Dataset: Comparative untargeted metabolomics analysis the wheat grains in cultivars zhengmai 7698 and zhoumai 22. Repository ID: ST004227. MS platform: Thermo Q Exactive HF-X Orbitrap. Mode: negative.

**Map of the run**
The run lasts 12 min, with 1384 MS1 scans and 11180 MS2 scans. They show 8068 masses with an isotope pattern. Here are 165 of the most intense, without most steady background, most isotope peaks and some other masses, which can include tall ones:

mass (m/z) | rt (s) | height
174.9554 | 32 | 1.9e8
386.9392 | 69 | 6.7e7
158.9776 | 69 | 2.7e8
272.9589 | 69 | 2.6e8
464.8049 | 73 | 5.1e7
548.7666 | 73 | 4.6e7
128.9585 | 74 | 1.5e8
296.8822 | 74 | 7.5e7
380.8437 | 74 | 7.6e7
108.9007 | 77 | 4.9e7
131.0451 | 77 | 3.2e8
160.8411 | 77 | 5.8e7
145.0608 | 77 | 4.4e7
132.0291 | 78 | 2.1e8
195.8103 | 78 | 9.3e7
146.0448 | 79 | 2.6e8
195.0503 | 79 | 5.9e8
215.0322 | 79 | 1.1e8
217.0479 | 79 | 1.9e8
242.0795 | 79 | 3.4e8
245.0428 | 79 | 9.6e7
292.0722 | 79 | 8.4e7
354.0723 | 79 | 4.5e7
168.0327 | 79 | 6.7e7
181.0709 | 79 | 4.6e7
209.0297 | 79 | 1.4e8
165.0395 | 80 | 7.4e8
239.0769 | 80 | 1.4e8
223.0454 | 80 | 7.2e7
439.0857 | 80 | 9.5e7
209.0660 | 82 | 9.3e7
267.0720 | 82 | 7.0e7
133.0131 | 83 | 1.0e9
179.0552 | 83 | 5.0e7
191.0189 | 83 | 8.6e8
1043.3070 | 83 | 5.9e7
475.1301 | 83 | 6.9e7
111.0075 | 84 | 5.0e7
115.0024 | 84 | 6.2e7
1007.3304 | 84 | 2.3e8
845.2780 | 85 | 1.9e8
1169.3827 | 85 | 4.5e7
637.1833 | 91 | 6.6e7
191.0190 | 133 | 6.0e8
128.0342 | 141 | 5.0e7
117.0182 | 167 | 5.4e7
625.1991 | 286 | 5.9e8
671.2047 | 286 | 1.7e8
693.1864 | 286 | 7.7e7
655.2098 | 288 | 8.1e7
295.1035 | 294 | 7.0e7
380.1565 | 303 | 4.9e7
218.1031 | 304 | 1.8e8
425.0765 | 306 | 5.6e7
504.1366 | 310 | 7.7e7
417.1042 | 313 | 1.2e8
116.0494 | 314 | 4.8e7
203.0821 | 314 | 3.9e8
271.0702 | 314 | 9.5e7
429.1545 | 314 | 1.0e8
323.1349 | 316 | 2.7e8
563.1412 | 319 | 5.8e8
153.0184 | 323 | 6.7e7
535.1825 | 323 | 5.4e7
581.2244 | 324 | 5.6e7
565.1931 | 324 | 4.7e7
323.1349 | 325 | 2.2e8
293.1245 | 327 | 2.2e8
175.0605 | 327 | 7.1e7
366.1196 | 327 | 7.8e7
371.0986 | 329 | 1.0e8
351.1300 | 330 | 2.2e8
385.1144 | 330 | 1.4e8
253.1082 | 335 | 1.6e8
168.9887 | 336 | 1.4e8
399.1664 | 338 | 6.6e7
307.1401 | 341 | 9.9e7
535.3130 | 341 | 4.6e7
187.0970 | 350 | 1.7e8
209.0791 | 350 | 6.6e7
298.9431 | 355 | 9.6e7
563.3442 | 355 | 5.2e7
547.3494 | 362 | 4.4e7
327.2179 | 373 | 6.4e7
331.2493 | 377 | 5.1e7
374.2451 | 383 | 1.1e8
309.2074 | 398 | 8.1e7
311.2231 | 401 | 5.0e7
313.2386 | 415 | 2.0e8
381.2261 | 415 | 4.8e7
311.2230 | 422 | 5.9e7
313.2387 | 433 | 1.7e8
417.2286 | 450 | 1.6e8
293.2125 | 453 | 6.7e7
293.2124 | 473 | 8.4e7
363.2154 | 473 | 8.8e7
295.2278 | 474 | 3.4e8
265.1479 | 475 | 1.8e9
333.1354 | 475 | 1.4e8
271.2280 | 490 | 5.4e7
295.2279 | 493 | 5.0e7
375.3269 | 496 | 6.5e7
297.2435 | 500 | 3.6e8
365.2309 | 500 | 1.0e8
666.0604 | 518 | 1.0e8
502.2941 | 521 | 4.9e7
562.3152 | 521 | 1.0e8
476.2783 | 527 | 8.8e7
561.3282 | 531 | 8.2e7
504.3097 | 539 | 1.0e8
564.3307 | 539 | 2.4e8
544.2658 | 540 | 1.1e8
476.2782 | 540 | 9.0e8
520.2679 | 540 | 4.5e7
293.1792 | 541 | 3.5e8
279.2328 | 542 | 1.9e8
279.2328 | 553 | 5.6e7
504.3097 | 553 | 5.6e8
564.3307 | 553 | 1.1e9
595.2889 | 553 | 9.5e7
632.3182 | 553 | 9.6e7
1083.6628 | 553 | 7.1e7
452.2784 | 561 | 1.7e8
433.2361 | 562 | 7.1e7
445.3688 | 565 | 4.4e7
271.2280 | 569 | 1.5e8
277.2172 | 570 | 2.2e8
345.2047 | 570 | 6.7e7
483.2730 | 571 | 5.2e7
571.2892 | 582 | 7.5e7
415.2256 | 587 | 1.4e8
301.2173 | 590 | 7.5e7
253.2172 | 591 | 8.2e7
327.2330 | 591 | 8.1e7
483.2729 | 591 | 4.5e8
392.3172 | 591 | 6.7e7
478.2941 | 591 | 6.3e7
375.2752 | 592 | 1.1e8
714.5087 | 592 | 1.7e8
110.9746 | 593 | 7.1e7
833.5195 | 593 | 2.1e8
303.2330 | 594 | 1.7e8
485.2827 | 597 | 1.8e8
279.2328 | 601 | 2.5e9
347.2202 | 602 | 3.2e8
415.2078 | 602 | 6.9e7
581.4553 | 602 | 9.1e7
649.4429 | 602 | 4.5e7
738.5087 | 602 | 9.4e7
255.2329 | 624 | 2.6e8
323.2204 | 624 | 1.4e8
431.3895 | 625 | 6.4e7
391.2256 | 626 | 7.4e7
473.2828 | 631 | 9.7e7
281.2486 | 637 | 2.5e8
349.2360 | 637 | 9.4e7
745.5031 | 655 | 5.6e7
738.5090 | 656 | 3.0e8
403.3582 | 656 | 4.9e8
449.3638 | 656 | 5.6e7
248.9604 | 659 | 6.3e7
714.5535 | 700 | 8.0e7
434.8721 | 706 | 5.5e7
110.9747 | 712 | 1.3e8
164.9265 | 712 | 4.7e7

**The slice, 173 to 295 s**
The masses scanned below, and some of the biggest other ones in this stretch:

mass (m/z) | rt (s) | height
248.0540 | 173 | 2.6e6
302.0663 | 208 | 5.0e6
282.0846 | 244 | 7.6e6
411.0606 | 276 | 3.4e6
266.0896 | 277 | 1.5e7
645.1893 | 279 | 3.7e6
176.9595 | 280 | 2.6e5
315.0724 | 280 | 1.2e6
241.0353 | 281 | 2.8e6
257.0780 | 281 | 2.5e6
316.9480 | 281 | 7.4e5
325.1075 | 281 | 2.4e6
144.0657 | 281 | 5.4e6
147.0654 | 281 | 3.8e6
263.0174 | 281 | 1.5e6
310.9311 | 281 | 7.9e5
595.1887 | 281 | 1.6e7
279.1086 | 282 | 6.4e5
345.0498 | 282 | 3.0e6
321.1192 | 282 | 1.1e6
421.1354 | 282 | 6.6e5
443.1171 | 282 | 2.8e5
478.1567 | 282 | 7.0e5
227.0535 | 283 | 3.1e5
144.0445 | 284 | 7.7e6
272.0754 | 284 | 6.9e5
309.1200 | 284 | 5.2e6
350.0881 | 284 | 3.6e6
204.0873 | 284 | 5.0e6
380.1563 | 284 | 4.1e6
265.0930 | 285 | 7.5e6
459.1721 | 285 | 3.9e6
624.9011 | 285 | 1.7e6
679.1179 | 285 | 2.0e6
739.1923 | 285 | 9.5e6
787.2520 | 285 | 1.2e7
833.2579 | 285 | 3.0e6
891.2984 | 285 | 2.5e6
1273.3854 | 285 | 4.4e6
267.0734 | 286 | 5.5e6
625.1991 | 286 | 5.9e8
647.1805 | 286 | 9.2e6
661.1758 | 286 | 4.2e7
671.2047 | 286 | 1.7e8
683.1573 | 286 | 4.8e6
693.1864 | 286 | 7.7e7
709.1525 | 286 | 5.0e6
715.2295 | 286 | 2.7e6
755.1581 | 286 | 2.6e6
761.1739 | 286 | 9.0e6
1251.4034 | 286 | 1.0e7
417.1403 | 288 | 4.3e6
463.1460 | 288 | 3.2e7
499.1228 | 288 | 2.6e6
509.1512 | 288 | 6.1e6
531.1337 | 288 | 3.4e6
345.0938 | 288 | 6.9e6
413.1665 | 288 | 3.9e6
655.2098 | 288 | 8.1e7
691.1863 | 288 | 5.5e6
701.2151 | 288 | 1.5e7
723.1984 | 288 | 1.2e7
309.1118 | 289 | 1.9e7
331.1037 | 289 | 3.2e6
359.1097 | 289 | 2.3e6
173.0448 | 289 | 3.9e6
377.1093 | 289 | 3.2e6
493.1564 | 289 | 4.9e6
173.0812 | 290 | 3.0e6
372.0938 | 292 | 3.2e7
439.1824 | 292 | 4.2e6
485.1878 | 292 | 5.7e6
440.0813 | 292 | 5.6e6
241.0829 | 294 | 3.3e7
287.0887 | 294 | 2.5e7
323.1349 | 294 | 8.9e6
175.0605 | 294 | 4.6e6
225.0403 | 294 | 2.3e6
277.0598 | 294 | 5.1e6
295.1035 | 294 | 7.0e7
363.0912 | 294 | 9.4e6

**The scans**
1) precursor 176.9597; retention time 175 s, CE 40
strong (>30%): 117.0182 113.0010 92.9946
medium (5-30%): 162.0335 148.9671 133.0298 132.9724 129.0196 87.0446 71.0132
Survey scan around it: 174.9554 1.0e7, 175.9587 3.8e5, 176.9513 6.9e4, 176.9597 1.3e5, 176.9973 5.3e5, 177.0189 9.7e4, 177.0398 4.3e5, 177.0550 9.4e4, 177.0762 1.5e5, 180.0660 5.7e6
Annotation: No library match. No formula scored well. The spectrum may be mixed.

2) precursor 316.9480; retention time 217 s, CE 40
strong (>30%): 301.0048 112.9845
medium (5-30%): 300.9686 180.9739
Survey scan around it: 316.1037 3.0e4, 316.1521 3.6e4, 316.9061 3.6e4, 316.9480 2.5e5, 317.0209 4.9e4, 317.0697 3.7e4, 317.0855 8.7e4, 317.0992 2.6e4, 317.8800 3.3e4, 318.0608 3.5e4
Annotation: Likely inorganic or metal-containing ion. The spectrum may be mixed.

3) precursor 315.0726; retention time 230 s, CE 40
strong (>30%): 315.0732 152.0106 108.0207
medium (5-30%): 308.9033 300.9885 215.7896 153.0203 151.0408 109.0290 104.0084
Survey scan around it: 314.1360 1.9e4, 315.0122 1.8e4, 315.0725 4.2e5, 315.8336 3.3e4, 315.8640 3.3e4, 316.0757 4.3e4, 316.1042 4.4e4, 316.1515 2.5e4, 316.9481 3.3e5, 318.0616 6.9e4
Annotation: [M-H]- of gentisic acid 5-O-beta-glucoside (C13H16O9); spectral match. C(O)C1OC(Oc2ccc(O)c(C(=O)O)c2)C(O)C(O)C1O Isomers are not excluded. (Organooxygen compounds).
Fragment ions: m/z 315.0732 precursor; m/z 152.0106 C7H4O4-•; m/z 109.0290 C6H5O2-; m/z 108.0207 C6H4O2-•

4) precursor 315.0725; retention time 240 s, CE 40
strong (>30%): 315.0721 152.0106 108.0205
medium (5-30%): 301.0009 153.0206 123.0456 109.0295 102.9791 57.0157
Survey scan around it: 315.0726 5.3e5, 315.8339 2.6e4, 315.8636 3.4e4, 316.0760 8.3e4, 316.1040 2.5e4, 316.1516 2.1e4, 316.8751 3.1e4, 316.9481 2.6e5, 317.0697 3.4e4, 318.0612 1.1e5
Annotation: Neutral formula C13H16O9 ([M-H]-); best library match gentisic acid 5-O-beta-glucoside, SMILES O=C(O)c1cc(OC2OC(CO)C(O)C(O)C2O)ccc1O. Stereochemistry is not determined. Belongs to Organic oxygen compounds / Organooxygen compounds.
Fragment ions: m/z 315.0721 precursor; m/z 152.0106 C7H4O4-•; m/z 109.0295 C6H5O2-; m/z 108.0205 C6H4O2-•

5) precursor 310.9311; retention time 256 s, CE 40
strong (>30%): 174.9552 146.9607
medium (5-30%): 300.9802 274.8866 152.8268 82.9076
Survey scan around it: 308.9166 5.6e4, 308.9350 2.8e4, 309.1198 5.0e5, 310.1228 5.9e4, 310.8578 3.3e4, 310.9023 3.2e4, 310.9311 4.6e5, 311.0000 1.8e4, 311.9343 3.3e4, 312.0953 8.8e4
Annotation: Likely inorganic or metal-containing ion.

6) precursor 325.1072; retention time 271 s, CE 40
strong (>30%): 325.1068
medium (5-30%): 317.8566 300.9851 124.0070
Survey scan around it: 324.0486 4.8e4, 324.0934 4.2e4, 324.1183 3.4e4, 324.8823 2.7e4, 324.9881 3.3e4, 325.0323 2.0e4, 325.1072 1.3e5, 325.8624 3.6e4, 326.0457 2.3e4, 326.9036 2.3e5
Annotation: Ion formula C11H21N2O7S-; adduct and structure open. A better scan would help confirm this.

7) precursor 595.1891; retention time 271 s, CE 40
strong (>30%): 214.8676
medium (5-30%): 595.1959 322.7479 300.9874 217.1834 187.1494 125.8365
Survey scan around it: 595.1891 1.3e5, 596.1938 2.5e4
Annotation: Ion formula C24H35O17-; adduct and structure open. A better scan would help confirm this. Some main peaks are unassigned, so the spectrum may be mixed.

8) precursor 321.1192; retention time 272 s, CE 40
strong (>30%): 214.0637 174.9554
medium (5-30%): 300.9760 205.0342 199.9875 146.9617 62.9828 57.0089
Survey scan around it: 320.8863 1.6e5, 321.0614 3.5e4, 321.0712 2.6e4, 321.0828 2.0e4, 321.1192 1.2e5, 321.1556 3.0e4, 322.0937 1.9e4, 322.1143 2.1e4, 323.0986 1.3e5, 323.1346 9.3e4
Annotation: Best ion formula, uncertain: C13H21O9-. This ion alone may not settle the call. Some main peaks are unassigned, so the spectrum may be mixed. The spectrum may be mixed.

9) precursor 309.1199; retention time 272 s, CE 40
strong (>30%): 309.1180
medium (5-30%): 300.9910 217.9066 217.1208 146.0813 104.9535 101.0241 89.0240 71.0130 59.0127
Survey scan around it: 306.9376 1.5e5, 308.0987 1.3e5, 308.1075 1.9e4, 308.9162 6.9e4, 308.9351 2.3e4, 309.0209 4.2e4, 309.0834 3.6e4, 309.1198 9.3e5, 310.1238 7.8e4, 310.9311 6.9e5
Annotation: Best ion formula, uncertain: C12H21O9-. A better scan would help confirm this.

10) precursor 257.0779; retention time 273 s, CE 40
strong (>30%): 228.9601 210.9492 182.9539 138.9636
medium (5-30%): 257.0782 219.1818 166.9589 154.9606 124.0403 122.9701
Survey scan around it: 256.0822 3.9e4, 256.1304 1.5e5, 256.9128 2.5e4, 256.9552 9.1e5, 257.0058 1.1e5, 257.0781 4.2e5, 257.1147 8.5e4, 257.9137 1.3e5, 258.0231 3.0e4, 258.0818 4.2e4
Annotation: Likely inorganic or metal-containing ion. The spectrum may be mixed.

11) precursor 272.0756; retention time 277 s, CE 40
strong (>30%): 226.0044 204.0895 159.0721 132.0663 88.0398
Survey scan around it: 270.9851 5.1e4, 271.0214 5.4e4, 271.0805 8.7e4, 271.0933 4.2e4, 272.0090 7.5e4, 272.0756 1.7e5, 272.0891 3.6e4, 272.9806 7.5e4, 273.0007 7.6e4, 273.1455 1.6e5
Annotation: Ion formula C9H15NNaO7-; adduct and structure open. This ion alone may not settle the call.

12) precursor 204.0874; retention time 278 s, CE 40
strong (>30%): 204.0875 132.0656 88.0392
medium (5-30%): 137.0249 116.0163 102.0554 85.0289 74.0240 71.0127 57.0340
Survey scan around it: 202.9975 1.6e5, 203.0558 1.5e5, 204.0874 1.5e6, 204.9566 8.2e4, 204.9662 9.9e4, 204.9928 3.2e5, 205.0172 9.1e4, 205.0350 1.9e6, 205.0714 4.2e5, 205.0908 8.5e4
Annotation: Ion formula C8H14NO5-; adduct and structure open.
Fragment ions: m/z 204.0875 precursor; m/z 132.0656 C5H10NO3-; m/z 102.0554 C4H8NO2-; m/z 88.0392 C3H6NO2-; m/z 85.0289 C4H5O2-; m/z 74.0240 C2H4NO2-; m/z 71.0127 C3H3O2-; m/z 57.0340 C3H5O-

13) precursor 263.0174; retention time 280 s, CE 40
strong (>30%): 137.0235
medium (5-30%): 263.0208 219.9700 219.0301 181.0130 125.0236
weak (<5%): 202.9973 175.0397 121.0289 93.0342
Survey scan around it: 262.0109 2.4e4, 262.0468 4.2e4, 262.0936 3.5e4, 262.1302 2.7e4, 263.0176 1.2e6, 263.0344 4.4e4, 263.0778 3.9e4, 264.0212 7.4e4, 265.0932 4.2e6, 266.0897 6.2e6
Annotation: Ion formula C10H8NaO7-; adduct and structure open. This ion alone may not settle the call.
Fragment ions: m/z 181.0130 C8H5O5-; m/z 137.0235 C7H5O3-; m/z 125.0236 C6H5O3-; m/z 121.0289 C7H5O2-; m/z 93.0342 C6H5O-

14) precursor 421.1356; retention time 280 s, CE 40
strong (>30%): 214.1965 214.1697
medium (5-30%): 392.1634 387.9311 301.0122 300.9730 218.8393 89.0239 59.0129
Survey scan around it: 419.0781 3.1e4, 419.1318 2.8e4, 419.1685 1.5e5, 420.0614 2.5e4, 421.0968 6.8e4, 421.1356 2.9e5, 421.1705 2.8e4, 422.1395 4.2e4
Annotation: Best ion formula, uncertain: C17H25O12-. This ion alone may not settle the call. Some main peaks are unassigned, so the spectrum may be mixed.

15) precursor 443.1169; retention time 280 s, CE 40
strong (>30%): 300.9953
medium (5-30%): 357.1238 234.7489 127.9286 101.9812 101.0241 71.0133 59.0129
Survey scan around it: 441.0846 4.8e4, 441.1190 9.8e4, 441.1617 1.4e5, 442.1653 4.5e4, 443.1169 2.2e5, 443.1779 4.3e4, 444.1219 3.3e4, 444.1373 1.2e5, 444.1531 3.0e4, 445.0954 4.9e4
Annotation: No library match. Formula candidates: C13H24N4O11P-, score 0.32.

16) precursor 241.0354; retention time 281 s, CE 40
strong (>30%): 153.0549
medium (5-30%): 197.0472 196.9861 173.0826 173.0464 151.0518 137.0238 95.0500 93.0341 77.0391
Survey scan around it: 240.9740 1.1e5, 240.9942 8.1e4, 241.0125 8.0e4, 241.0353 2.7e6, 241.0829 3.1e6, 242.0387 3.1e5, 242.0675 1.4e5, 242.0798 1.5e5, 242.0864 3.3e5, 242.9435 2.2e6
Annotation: Ion formula C10H9O7-; adduct and structure open.
Fragment ions: m/z 153.0549 C8H9O3-; m/z 137.0238 C7H5O3-; m/z 95.0500 C6H7O-; m/z 93.0341 C6H5O-; m/z 77.0391 C6H5-

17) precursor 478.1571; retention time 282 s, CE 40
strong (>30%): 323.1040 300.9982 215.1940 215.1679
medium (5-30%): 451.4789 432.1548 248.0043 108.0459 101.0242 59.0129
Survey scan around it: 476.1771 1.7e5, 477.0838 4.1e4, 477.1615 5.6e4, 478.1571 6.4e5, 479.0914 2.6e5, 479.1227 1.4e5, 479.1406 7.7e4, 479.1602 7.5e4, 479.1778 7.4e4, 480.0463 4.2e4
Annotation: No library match. No formula scored well.

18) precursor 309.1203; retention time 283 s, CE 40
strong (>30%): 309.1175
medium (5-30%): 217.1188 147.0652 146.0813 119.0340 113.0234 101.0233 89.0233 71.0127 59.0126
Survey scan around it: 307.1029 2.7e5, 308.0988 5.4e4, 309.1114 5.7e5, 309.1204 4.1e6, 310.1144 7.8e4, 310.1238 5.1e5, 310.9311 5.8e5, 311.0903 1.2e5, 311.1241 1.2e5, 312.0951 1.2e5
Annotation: Precursor ion composition C13H17N4O5-; no structure assigned.
Fragment ions: m/z 309.1175 precursor; m/z 147.0652 C6H11O4-; m/z 146.0813 C6H12NO3-; m/z 119.0340 C4H7O4-; m/z 113.0234 C5H5O3-; m/z 101.0233 C4H5O3-; m/z 89.0233 C3H5O3-; m/z 71.0127 C3H3O2-; m/z 59.0126 C2H3O2-

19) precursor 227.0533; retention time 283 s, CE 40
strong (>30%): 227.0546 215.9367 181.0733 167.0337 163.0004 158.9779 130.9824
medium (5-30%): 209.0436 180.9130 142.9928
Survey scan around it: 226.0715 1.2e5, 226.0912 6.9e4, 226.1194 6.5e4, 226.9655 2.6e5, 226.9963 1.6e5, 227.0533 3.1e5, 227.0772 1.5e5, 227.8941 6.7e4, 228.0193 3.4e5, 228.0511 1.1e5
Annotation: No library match. No formula scored well. The spectrum may be mixed.

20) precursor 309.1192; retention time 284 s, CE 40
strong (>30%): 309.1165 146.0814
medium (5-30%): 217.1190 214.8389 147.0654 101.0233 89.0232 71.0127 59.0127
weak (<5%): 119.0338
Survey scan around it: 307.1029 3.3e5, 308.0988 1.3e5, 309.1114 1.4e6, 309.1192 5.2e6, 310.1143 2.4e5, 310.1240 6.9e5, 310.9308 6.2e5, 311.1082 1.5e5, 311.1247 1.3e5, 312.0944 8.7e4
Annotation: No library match. No formula scored well. Precursor loses C6H10O5 to 147.0654.

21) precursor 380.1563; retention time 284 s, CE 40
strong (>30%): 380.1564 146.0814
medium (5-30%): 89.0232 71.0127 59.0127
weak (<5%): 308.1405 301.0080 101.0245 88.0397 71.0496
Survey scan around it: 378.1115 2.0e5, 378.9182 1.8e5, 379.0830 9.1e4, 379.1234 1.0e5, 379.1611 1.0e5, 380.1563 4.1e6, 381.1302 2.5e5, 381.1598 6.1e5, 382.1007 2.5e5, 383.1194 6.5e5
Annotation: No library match. No formula scored well.

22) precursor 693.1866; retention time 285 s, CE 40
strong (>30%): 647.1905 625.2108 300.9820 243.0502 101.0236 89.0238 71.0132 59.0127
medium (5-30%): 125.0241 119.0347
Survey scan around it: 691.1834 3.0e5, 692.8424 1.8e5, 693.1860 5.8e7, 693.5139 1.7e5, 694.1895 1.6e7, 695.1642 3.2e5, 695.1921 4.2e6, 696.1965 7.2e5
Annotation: Ion formula C26H38NaO20-; adduct and structure open. This ion alone may not settle the call.
Fragment ions: m/z 243.0502 C10H11O7-; m/z 125.0241 C6H5O3-; m/z 119.0347 C4H7O4-; m/z 101.0236 C4H5O3-; m/z 89.0238 C3H5O3-; m/z 71.0132 C3H3O2-; m/z 59.0127 C2H3O2-

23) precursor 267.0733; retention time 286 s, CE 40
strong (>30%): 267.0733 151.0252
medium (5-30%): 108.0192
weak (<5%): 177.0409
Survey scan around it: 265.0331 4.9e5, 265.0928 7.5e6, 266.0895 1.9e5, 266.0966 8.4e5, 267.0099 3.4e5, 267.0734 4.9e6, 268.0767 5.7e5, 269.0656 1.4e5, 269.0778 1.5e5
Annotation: Ion formula C10H11N4O5-; adduct and structure open. Likely class: Purine nucleosides.
Fragment ions: m/z 267.0733 precursor; m/z 177.0409 C7H5N4O2-; m/z 151.0252 C5H3N4O2-; m/z 108.0192 C4H2N3O-

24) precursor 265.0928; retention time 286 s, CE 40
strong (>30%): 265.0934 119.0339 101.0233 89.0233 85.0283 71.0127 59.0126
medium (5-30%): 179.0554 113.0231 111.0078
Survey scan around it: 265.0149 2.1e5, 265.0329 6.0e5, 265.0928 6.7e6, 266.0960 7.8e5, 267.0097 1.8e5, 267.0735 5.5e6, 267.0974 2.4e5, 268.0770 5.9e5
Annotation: C10H17O8-; most likely C10H18O8 as [M-H]-. No structure assigned. Likely class: Organooxygen compounds.
Chance of each structure for C10H18O8 [M-H]-: CC(C)(OC1OC(CO)C(O)C(O)C1O)C(=O)O (0.12); something else (0.88)
Fragment ions: m/z 265.0934 precursor; m/z 179.0554 C6H11O6-; m/z 119.0339 C4H7O4-; m/z 113.0231 C5H5O3-; m/z 111.0078 C5H3O3-; m/z 101.0233 C4H5O3-; m/z 89.0233 C3H5O3-; m/z 85.0283 C4H5O2-; m/z 71.0127 C3H3O2-; m/z 59.0126 C2H3O2-

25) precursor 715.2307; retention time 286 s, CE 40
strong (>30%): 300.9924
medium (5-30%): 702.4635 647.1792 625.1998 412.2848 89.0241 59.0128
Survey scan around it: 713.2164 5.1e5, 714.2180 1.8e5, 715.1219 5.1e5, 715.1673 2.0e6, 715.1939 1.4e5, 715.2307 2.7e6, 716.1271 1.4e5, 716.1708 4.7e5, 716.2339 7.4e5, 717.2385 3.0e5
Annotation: Best ion formula, uncertain: C28H43O21-. This ion alone may not settle the call.

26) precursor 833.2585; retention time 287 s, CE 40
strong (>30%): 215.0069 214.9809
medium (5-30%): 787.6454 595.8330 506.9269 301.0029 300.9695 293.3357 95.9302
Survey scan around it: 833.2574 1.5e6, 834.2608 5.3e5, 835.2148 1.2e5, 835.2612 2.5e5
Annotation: Best ion formula, uncertain: C32H49O25-. This ion alone may not settle the call. Some main peaks are unassigned, so the spectrum may be mixed.

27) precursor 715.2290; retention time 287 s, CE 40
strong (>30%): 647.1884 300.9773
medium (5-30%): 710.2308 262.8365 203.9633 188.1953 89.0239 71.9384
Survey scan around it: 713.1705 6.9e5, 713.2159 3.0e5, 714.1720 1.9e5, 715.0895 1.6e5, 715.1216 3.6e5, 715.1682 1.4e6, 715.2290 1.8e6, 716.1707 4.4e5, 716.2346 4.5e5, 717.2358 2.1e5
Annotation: Best ion formula, uncertain: C28H43O21-. This ion alone may not settle the call. Some main peaks are unassigned, so the spectrum may be mixed. The spectrum may be mixed.

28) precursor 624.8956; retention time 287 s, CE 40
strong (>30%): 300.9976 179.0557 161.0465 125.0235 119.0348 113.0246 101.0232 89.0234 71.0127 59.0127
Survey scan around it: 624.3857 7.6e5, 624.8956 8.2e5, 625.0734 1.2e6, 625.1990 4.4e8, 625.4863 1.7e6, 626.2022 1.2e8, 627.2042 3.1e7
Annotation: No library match. No formula scored well. The spectrum may be mixed.

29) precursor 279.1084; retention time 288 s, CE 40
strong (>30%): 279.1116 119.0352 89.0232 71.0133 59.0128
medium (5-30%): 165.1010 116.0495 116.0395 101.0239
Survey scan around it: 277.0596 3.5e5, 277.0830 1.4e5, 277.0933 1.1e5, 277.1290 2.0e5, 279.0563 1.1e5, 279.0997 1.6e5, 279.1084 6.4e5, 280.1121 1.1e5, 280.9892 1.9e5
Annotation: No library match. Formula candidates: C11H19O8-, score 0.87. If C11H19O8-: peaks explained: 119.0352 C4H7O4-, 101.0239 C4H5O3-, 89.0232 C3H5O3-, 71.0133 C3H3O2-, 59.0128 C2H3O2-.

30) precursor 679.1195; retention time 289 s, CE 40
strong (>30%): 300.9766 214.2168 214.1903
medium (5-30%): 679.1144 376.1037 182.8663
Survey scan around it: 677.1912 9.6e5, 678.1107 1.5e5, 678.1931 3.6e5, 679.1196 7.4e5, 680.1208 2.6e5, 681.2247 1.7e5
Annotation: Likely inorganic or metal-containing ion. A better scan would help confirm this.

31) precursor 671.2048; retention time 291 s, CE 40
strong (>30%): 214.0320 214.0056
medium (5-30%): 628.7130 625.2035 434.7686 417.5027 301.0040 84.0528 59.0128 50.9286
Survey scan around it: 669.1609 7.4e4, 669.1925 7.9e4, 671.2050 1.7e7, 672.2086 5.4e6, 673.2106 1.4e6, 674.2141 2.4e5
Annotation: Ion formula C26H39O20-; adduct and structure open. This ion alone may not settle the call.
Fragment ions: m/z 59.0128 C2H3O2-

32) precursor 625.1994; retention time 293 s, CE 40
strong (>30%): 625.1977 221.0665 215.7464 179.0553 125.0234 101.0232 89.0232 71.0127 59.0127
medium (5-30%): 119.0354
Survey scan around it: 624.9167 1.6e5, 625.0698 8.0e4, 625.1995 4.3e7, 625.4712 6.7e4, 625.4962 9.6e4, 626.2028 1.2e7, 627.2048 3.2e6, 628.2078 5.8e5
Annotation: Elutes with scan 31, and together they fit one molecule, C25H38O18, as [M+HCOO]- there and [M-H]- here. [M-H]- of C25H38O18; a weak lead is COc1ccc(OC2OC(COC3OC(COC4OC(CO)C(O)C(O)C4O)C(O)C(O)C3O)C(O)C(O)C2O)cc1O or something close to it.
Fragment ions: m/z 625.1977 precursor; m/z 179.0553 C6H11O6-; m/z 125.0234 C6H5O3-; m/z 101.0232 C4H5O3-; m/z 89.0232 C3H5O3-; m/z 71.0127 C3H3O2-; m/z 59.0127 C2H3O2-

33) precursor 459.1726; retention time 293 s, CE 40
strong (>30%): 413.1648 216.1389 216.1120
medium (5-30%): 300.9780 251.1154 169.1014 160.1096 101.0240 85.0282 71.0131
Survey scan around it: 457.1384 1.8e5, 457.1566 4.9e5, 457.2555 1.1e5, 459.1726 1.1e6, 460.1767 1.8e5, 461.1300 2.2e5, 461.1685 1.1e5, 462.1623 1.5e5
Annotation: Best ion formula, uncertain: C17H31O14-.
Fragment ions: m/z 413.1648 C16H29O12-; m/z 169.1014 C13H13-; m/z 101.0240 C4H5O3-; m/z 85.0282 C4H5O2-; m/z 71.0131 C3H3O2-

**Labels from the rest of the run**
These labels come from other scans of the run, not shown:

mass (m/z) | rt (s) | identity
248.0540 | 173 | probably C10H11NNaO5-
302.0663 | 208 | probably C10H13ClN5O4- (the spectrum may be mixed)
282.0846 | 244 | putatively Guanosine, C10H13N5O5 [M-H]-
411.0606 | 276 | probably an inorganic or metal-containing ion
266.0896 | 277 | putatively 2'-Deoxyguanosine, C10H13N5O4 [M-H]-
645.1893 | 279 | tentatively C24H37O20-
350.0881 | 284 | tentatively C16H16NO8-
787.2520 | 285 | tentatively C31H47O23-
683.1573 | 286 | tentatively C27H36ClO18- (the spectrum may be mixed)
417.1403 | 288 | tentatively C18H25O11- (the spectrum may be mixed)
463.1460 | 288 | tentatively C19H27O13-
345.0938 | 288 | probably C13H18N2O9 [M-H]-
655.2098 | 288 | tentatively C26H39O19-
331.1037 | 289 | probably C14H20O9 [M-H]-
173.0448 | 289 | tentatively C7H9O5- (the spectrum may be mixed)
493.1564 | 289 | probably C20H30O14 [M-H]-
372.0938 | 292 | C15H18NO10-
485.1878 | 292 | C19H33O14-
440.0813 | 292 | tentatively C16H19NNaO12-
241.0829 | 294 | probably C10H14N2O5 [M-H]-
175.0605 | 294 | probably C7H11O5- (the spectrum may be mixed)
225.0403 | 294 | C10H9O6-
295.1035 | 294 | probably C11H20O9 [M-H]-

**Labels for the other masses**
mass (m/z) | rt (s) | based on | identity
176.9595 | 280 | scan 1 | unknown
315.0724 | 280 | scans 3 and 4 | putatively gentisic acid 5-O-beta-glucoside or an isomer, C13H16O9 [M-H]-
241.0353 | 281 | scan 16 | C10H9O7-
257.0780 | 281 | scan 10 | probably an inorganic or metal-containing ion
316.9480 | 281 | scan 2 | probably an inorganic or metal-containing ion
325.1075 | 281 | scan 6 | probably C11H21N2O7S-
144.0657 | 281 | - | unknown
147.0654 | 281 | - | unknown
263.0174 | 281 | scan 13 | probably C10H8NaO7-
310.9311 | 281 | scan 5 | probably an inorganic or metal-containing ion
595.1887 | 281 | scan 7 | probably C24H35O17- (the spectrum may be mixed)
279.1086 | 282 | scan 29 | unknown
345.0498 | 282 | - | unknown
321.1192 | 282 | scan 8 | tentatively C13H21O9- (the spectrum may be mixed)
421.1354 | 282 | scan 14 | tentatively C17H25O12- (the spectrum may be mixed)
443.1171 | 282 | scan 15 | unknown
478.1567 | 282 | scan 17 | unknown
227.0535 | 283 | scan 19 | unknown
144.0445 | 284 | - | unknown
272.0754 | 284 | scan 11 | probably C9H15NNaO7-
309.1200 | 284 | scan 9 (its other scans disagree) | tentatively C12H21O9-
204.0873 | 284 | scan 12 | C8H14NO5-
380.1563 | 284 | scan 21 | unknown
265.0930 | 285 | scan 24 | probably C10H18O8 [M-H]-
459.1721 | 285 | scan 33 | tentatively C17H31O14-
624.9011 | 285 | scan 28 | unknown
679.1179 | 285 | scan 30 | probably an inorganic or metal-containing ion
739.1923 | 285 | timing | probably [M+CF3COO]- of the molecule that gives 625.1991 (C25H38O18)
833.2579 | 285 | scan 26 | tentatively C32H49O25- (the spectrum may be mixed)
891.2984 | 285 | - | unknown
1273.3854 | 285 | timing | probably [2M+Na-2H]- of the molecule that gives 625.1991 (C25H38O18)
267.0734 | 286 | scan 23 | C10H11N4O5-
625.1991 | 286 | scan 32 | tentatively COc1ccc(OC2OC(COC3OC(COC4OC(CO)C(O)C(O)C4O)C(O)C(O)C3O)C(O)C(O)C2O)cc1O or an isomer, C25H38O18 [M-H]-
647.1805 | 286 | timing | probably [M+Na-2H]- of the molecule that gives 625.1991 (C25H38O18)
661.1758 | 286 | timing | probably [M+Cl]- of the molecule that gives 625.1991 (C25H38O18)
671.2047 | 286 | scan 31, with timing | probably [M+HCOO]- of the molecule that gives 625.1991 (C25H38O18)
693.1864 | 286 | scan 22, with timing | probably [M-H+HCOONa]- of the molecule that gives 625.1991 (C25H38O18)
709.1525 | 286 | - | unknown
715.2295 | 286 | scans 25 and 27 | tentatively C28H43O21-
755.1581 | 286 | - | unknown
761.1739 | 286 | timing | probably [M+CF3COO]- of the molecule that gives 683.1573 (tentatively C27H36O18)
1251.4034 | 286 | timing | probably [2M-H]- of the molecule that gives 625.1991 (C25H38O18)
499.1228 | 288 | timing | probably [M+Cl]- of the molecule that gives 463.1460 (tentatively C19H28O13)
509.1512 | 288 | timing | probably [M+HCOO]- of the molecule that gives 463.1460 (tentatively C19H28O13)
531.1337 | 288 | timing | probably [M-H+HCOONa]- of the molecule that gives 463.1460 (tentatively C19H28O13)
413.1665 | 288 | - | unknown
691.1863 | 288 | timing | probably [M+Cl]- of the molecule that gives 655.2098 (tentatively C26H40O19)
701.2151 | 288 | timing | probably [M+HCOO]- of the molecule that gives 655.2098 (tentatively C26H40O19)
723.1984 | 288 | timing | probably [M-H+HCOONa]- of the molecule that gives 655.2098 (tentatively C26H40O19)
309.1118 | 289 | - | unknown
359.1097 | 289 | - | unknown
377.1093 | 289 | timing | probably [M+HCOO]- of the molecule that gives 331.1037 (C14H20O9)
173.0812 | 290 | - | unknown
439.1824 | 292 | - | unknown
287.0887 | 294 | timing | probably [M+HCOO]- of the molecule that gives 241.0829 (C10H14N2O5)
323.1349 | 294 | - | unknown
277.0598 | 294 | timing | probably [M+Cl]- of the molecule that gives 241.0829 (C10H14N2O5)
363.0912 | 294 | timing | probably [M-H+HCOONa]- of the molecule that gives 295.1035 (C11H20O9)

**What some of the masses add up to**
- At 286 s, 8 masses probably come from one molecule, tentatively COc1ccc(OC2OC(COC3OC(COC4OC(CO)C(O)C(O)C4O)C(O)C(O)C3O)C(O)C(O)C2O)cc1O or an isomer (C25H38O18): 625.1991 [M-H]-, 671.2047 [M+HCOO]-, 661.1758 [M+Cl]-, 647.1805 [M+Na-2H]-, 693.1864 [M-H+HCOONa]-, 739.1923 [M+CF3COO]-, 1251.4034 [2M-H]- and 1273.3854 [2M+Na-2H]-.
- At 286 s, 2 masses probably come from one molecule, C27H36O18: 683.1573 [M+Cl]- and 761.1739 [M+CF3COO]-.
- At 288 s, 4 masses probably come from one molecule, C19H28O13: 463.1460 [M-H]-, 509.1512 [M+HCOO]-, 499.1228 [M+Cl]- and 531.1337 [M-H+HCOONa]-.
- At 288 s, 4 masses probably come from one molecule, C26H40O19: 655.2098 [M-H]-, 701.2151 [M+HCOO]-, 691.1863 [M+Cl]- and 723.1984 [M-H+HCOONa]-.
- At 289 s, 2 masses probably come from one molecule, C14H20O9: 331.1037 [M-H]- and 377.1093 [M+HCOO]-.
- At 294 s, 3 masses probably come from one molecule, C10H14N2O5: 241.0829 [M-H]-, 287.0887 [M+HCOO]- and 277.0598 [M+Cl]-.
- At 294 s, 2 masses probably come from one molecule, C11H20O9: 295.1035 [M-H]- and 363.0912 [M-H+HCOONa]-.